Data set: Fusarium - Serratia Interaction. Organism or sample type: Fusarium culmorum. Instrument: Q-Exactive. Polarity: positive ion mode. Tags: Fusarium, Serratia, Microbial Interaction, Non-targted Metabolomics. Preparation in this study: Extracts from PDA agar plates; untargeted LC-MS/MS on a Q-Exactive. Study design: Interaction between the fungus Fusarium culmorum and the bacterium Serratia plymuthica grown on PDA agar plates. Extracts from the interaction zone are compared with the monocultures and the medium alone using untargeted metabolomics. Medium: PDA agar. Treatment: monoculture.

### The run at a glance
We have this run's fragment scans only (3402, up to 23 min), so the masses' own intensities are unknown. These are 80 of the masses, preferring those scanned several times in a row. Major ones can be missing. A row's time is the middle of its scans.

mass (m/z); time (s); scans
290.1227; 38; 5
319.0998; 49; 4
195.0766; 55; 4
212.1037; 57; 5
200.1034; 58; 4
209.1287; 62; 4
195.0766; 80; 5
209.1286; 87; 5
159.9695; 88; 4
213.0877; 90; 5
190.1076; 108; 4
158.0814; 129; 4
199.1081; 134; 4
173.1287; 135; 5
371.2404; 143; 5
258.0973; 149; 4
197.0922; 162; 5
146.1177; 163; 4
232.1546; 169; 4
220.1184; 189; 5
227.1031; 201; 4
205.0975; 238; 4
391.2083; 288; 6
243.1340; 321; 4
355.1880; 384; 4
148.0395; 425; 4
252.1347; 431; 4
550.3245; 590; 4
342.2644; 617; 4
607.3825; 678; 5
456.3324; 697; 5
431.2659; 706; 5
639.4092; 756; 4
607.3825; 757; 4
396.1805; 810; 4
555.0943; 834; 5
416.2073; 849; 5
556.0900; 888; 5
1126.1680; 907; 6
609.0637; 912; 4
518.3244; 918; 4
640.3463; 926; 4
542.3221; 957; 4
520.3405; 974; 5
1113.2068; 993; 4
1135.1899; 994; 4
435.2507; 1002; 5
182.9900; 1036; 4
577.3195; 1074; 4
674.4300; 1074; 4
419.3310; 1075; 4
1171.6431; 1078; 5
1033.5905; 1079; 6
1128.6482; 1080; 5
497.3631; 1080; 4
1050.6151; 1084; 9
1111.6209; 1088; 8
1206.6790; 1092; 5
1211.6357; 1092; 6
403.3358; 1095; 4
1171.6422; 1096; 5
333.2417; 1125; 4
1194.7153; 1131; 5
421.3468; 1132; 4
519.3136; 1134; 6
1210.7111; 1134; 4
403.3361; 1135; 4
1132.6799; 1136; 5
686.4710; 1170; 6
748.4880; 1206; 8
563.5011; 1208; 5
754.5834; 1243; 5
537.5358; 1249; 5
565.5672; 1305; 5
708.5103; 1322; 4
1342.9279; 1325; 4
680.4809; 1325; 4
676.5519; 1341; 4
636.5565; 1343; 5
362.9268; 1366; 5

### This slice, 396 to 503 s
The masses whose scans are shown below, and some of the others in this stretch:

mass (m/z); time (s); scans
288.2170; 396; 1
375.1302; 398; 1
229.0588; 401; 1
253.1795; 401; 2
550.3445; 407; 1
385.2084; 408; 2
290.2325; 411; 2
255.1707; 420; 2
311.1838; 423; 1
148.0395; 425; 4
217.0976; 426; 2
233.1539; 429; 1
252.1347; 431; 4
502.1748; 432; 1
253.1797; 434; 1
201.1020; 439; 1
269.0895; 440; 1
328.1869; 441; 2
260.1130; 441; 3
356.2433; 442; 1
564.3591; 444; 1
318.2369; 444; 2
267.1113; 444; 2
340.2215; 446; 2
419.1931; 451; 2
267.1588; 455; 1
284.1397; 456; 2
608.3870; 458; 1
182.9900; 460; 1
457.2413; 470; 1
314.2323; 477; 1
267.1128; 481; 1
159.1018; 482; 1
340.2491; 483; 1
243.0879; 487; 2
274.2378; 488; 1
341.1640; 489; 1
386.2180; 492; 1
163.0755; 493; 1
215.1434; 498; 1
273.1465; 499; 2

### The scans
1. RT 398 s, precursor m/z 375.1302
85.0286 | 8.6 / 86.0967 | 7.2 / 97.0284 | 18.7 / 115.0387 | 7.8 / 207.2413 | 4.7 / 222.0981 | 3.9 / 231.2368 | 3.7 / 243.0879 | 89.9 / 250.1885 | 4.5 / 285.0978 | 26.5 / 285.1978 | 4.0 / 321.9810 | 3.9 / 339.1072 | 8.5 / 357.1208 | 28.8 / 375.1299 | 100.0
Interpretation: Ion C17H19N4O6+, likely [M+H]+ of C17H18N4O6; structure open. Estimated probability 0.95.
Peaks:
  m/z 85.0286 C4H5O2+
  m/z 86.0967 C5H12N+
  m/z 97.0284 C5H5O2+
  m/z 115.0387 C5H7O3+
  m/z 243.0879 C12H11N4O2+
  m/z 285.0978 C14H13N4O3+ (C3H6O3 lost)
  m/z 339.1072 C17H15N4O4+ (2 H2O lost)
  m/z 357.1208 C17H17N4O5+ (H2O lost)
  m/z 375.1299 precursor

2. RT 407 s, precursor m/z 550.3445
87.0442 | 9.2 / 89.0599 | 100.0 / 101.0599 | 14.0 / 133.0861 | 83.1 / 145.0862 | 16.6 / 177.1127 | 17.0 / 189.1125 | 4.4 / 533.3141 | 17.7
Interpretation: [M+NH4]+ of C23H48O13; a weak lead is OCCOCCOCCOCC(COCCOCCO)(COCCOCCO)COCCOCCO or something close to it. Estimated probability 0.51.
Peaks:
  m/z 87.0442 C4H7O2+
  m/z 89.0599 C4H9O2+
  m/z 101.0599 C5H9O2+
  m/z 133.0861 C6H13O3+
  m/z 145.0862 C7H13O3+
  m/z 177.1127 C8H17O4+
  m/z 189.1125 C9H17O4+
  m/z 533.3141 C23H49O13+ (NH3 lost)

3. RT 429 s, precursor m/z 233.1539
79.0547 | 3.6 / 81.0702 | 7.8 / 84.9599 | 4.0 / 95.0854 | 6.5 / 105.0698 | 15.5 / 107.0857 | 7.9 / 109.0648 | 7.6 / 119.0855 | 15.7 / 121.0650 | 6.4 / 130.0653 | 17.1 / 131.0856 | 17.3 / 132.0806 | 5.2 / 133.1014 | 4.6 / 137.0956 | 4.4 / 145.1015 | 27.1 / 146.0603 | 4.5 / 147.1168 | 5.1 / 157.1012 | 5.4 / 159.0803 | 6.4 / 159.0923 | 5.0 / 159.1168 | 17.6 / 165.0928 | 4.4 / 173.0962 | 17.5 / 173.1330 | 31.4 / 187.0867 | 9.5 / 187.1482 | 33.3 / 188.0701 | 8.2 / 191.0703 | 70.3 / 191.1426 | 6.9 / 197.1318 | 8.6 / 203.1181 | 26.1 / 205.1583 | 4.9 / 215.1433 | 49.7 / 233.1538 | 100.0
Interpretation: Composition C15H21O2+; not identified further. Estimated probability 1.00.
Peaks:
  m/z 79.0547 C6H7+
  m/z 81.0702 C6H9+
  m/z 95.0854 C7H11+
  m/z 105.0698 C8H9+
  m/z 107.0857 C8H11+
  m/z 109.0648 C7H9O+
  m/z 119.0855 C9H11+
  m/z 121.0650 C8H9O+
  m/z 131.0856 C10H11+
  m/z 133.1014 C10H13+
  m/z 137.0956 C9H13O+ (C6H8O lost)
  m/z 145.1015 C11H13+ (C4H8O2 lost)
  m/z 147.1168 C11H15+ (C4H6O2 lost)
  m/z 157.1012 C12H13+ (C3H8O2 lost)
  m/z 159.0803 C11H11O+ (C4H10O lost)
  m/z 159.1168 C12H15+ (C3H6O2 lost)
  m/z 173.0962 C12H13O+ (C3H8O lost)
  m/z 173.1330 C13H17+ (C2H4O2 lost)
  m/z 187.1482 C14H19+ (CH2O2 lost)
  m/z 191.1426 C13H19O+ (C2H2O lost)
  m/z 197.1318 C15H17+ (2 H2O lost)
  m/z 205.1583 C14H21O+ (CO lost)
  m/z 215.1433 C15H19O+ (H2O lost)
  m/z 233.1538 precursor

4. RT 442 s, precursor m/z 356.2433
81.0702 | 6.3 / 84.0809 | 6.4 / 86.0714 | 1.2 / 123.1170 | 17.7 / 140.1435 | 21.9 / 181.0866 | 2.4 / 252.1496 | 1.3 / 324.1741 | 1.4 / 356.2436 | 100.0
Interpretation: Formula candidates: C19H34NO5+ 0.87. Under C19H34NO5+: assigned product ions: 181.0866 C10H13O3+, 140.1435 C9H18N+, 123.1170 C9H15+, 84.0809 C5H10N+, 81.0702 C6H9+. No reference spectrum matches.

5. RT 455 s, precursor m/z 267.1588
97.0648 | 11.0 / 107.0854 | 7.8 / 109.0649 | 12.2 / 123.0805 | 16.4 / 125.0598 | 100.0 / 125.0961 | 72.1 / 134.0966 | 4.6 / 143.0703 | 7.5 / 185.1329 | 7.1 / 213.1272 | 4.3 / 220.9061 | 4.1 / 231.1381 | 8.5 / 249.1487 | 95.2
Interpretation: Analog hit: 7-oxabicyclo[4.1.0]hept-3-ylmethyl7-oxabicyclo[4.1.0]heptane-3-carboxylate | O=C(OCC1CCC2OC2C1)C1CCC2OC2C1 | [M+H]+ | delta +14.0157 | +CH2. So [M+H]+ of C15H22O4. The scaffold is a hypothesis.
Peaks:
  m/z 97.0648 C6H9O+
  m/z 107.0854 C8H11+
  m/z 109.0649 C7H9O+
  m/z 123.0805 C8H11O+
  m/z 125.0598 C7H9O2+
  m/z 125.0961 C8H13O+
  m/z 143.0703 C7H11O3+
  m/z 185.1329 C14H17+
  m/z 213.1272 C15H17O+ (3 H2O lost)
  m/z 231.1381 C15H19O2+ (2 H2O lost)
  m/z 249.1487 C15H21O3+ (H2O lost)

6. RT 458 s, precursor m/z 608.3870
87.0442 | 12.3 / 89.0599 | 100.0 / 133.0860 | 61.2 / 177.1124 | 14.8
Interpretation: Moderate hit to HO-PEG13-OH, C(COCCOCCOCCOCCOCCOCCOCCOCCOCCOCCOCCO)OCCO; C26H54O14 as [M+NH4]+. The formula is firmer than the structure.
Peaks:
  m/z 87.0442 C4H7O2+
  m/z 89.0599 C4H9O2+
  m/z 133.0860 C6H13O3+
  m/z 177.1124 C8H17O4+

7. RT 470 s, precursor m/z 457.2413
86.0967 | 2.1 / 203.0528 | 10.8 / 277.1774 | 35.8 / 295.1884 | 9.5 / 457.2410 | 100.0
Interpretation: Ion C21H38NaO9+, likely [M+Na]+ of C21H38O9; structure open. Estimated probability 0.99.
Peaks:
  m/z 203.0528 C6H12NaO6+
  m/z 277.1774 C15H26NaO3+
  m/z 295.1884 C15H28NaO4+
  m/z 457.2410 precursor

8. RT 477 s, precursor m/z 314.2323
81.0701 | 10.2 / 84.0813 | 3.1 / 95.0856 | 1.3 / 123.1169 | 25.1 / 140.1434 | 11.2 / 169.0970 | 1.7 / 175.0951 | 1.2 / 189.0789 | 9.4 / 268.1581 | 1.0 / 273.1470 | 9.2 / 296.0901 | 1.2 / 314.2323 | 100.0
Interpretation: Composition C17H32NO4+; not identified further. Estimated probability 0.97.
Peaks:
  m/z 81.0701 C6H9+
  m/z 84.0813 C5H10N+
  m/z 95.0856 C7H11+
  m/z 123.1169 C9H15+
  m/z 140.1434 C9H18N+
  m/z 314.2323 precursor

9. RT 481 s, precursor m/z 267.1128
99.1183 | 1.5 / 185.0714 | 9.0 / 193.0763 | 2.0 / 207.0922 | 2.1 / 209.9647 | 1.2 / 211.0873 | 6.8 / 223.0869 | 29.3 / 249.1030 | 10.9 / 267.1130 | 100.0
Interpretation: Ion C16H15N2O2+, likely [M+H]+ of C16H14N2O2; structure open. Estimated probability 0.96.
Ranked candidates for C16H14N2O2 [M+H]+:
  O=CCCCC(=O)c1nccc2c1[nH]c1ccccc12 (in silico) (0.11)
  CC(=O)CCC(=O)c1nccc2c1[nH]c1ccccc12 (in silico) (0.05)
  not listed (0.84)
Peaks:
  m/z 185.0714 C11H9N2O+ (C5H6O lost)
  m/z 193.0763 C13H9N2+ (C3H6O2 lost)
  m/z 207.0922 C14H11N2+ (C2H4O2 lost)
  m/z 211.0873 C13H11N2O+ (C3H4O lost)
  m/z 223.0869 C14H11N2O+ (C2H4O lost)
  m/z 249.1030 C16H13N2O+ (H2O lost)
  m/z 267.1130 precursor

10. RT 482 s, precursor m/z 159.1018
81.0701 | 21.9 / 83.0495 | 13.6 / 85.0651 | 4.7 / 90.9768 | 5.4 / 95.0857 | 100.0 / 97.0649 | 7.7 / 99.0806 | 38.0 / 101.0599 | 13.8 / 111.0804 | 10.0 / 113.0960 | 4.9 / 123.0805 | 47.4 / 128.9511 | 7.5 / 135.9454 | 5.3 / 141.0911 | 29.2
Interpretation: Ion C8H15O3+, likely [M+H]+ of C8H14O3; structure open. Estimated probability 0.75.
Peaks:
  m/z 81.0701 C6H9+ (C2H6O3 lost)
  m/z 83.0495 C5H7O+ (C3H8O2 lost)
  m/z 85.0651 C5H9O+ (C3H6O2 lost)
  m/z 95.0857 C7H11+ (CH2O2 + H2O lost)
  m/z 97.0649 C6H9O+ (C2H6O2 lost)
  m/z 99.0806 C6H11O+ (C2H4O2 lost)
  m/z 101.0599 C5H9O2+ (C3H6O lost)
  m/z 111.0804 C7H11O+ (CH4O2 lost)
  m/z 113.0960 C7H13O+ (CH2O2 lost)
  m/z 123.0805 C8H11O+ (2 H2O lost)
  m/z 141.0911 C8H13O2+ (H2O lost)

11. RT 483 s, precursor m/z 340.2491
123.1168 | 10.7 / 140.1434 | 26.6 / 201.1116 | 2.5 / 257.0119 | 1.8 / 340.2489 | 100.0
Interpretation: Ion C19H34NO4+, likely [M+H]+ of C19H33NO4; structure open. Estimated probability 0.73.
Peaks:
  m/z 123.1168 C9H15+
  m/z 140.1434 C9H18N+
  m/z 201.1116 C10H17O4+
  m/z 340.2489 precursor

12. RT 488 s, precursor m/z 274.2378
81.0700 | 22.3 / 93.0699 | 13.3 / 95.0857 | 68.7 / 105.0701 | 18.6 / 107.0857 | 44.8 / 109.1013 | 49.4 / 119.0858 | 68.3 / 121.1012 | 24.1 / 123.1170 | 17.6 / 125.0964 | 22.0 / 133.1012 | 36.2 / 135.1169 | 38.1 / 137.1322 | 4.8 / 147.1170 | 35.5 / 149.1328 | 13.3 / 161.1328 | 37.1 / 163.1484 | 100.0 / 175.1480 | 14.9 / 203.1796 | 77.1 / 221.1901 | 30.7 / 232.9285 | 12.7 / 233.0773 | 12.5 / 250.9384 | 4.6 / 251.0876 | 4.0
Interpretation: Ion C15H32NO3+, likely [M+NH4]+ of C15H28O3; structure open. Estimated probability 0.78.
Peaks:
  m/z 81.0700 C6H9+
  m/z 93.0699 C7H9+
  m/z 95.0857 C7H11+
  m/z 105.0701 C8H9+
  m/z 107.0857 C8H11+
  m/z 109.1013 C8H13+
  m/z 119.0858 C9H11+
  m/z 121.1012 C9H13+
  m/z 123.1170 C9H15+
  m/z 125.0964 C8H13O+
  m/z 133.1012 C10H13+
  m/z 135.1169 C10H15+
  m/z 137.1322 C10H17+
  m/z 147.1170 C11H15+
  m/z 149.1328 C11H17+
  m/z 161.1328 C12H17+
  m/z 163.1484 C12H19+
  m/z 175.1480 C13H19+
  m/z 203.1796 C15H23+
  m/z 221.1901 C15H25O+ (2 H2O + NH3 lost)

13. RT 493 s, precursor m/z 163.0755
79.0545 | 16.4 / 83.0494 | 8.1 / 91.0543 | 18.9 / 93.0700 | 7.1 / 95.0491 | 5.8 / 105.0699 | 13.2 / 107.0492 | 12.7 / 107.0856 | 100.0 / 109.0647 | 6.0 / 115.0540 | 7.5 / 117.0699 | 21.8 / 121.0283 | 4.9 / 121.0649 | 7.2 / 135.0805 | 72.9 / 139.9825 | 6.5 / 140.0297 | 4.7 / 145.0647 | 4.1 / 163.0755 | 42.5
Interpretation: Composition C10H11O2+; not identified further. Estimated probability 1.00.
Peaks:
  m/z 79.0545 C6H7+ (C4H4O2 lost)
  m/z 83.0494 C5H7O+ (C5H4O lost)
  m/z 91.0543 C7H7+ (C3H4O2 lost)
  m/z 93.0700 C7H9+ (C3H2O2 lost)
  m/z 95.0491 C6H7O+ (C4H4O lost)
  m/z 105.0699 C8H9+ (C2H2O2 lost)
  m/z 107.0492 C7H7O+ (C3H4O lost)
  m/z 107.0856 C8H11+ (C2O2 lost)
  m/z 109.0647 C7H9O+ (C3H2O lost)
  m/z 115.0540 C9H7+ (CH4O2 lost)
  m/z 117.0699 C9H9+ (CH2O2 lost)
  m/z 121.0283 C7H5O2+ (C3H6 lost)
  m/z 121.0649 C8H9O+ (C2H2O lost)
  m/z 135.0805 C9H11O+ (CO lost)
  m/z 145.0647 C10H9O+ (H2O lost)
  m/z 163.0755 precursor

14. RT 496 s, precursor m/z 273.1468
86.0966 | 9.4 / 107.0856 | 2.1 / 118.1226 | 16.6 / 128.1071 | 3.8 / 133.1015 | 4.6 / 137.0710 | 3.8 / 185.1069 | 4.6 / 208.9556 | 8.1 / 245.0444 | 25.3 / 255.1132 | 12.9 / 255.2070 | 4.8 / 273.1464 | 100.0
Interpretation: Low-mass fragments fit 133.1015 C10H13+, 118.1226 C6H16NO+, 107.0856 C8H11+, 86.0966 C5H12N+. Possible markers: 86.0966 (leucine or isoleucine immonium). No confident formula. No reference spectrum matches.

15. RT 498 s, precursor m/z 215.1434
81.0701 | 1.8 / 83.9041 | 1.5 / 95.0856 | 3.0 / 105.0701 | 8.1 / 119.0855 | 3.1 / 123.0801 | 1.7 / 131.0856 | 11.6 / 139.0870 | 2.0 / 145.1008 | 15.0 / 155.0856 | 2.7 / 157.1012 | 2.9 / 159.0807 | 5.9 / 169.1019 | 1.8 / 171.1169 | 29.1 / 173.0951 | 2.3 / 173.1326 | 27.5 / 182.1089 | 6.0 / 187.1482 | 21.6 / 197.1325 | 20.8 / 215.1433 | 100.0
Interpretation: Composition C15H19O+; not identified further. Estimated probability 1.00.
Peaks:
  m/z 81.0701 C6H9+
  m/z 95.0856 C7H11+
  m/z 105.0701 C8H9+
  m/z 119.0855 C9H11+ (C6H8O lost)
  m/z 123.0801 C8H11O+ (C7H8 lost)
  m/z 131.0856 C10H11+ (C5H8O lost)
  m/z 145.1008 C11H13+ (C4H6O lost)
  m/z 155.0856 C12H11+ (C3H8O lost)
  m/z 157.1012 C12H13+ (C3H6O lost)
  m/z 159.0807 C11H11O+ (C4H8 lost)
  m/z 169.1019 C13H13+ (C2H6O lost)
  m/z 171.1169 C13H15+ (C2H4O lost)
  m/z 173.1326 C13H17+ (C2H2O lost)
  m/z 182.1089 C14H14+•
  m/z 187.1482 C14H19+ (CO lost)
  m/z 197.1325 C15H17+ (H2O lost)
  m/z 215.1433 precursor

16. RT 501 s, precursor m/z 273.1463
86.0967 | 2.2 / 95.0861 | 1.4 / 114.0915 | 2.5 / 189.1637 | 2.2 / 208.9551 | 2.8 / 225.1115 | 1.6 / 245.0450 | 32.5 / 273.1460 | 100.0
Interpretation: Composition C15H22NaO3+; not identified further. This ion alone may not settle the call.

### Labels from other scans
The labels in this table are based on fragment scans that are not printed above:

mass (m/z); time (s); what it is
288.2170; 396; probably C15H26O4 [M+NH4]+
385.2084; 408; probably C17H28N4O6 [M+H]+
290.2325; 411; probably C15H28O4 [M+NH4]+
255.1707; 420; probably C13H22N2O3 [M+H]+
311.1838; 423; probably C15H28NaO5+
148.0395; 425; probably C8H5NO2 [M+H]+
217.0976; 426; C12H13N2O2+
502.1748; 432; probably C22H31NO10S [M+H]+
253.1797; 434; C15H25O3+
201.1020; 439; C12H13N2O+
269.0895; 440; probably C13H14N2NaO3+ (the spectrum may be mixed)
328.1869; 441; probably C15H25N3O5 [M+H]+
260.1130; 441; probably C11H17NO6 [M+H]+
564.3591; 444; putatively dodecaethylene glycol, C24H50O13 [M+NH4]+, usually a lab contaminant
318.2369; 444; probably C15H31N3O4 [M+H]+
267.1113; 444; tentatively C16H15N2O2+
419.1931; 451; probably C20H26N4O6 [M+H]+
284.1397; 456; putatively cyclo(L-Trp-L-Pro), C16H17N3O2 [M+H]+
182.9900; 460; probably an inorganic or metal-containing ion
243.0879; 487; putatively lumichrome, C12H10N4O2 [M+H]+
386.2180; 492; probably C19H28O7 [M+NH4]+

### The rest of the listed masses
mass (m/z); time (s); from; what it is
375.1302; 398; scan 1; probably C17H18N4O6 [M+H]+
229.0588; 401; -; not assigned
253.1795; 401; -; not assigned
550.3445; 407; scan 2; tentatively OCCOCCOCCOCC(COCCOCCO)(COCCOCCO)COCCOCCO or an isomer, C23H48O13 [M+NH4]+, usually a lab contaminant
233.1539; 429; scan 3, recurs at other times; C15H21O2+ (perhaps background, or a peak's tail)
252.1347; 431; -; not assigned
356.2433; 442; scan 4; not assigned
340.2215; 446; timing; probably [M+Na]+ of the molecule that gives 318.2369 (C15H31N3O4)
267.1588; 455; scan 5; probably C15H22O4 [M+H]+
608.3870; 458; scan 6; tentatively HO-PEG13-OH or an isomer, C26H54O14 [M+NH4]+, usually a lab contaminant
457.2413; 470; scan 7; probably C21H38O9 [M+Na]+
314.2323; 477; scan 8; C17H32NO4+
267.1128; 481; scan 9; probably C16H14N2O2 [M+H]+
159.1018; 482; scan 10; probably C8H14O3 [M+H]+
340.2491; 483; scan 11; probably C19H33NO4 [M+H]+
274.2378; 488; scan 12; probably C15H28O3 [M+NH4]+
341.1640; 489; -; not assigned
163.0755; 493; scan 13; C10H11O2+
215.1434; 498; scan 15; C15H19O+
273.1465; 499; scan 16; probably C15H22NaO3+

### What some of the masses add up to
- At 444 s, 2 masses probably come from one molecule, C15H31N3O4: 318.2369 [M+H]+ and 340.2215 [M+Na]+.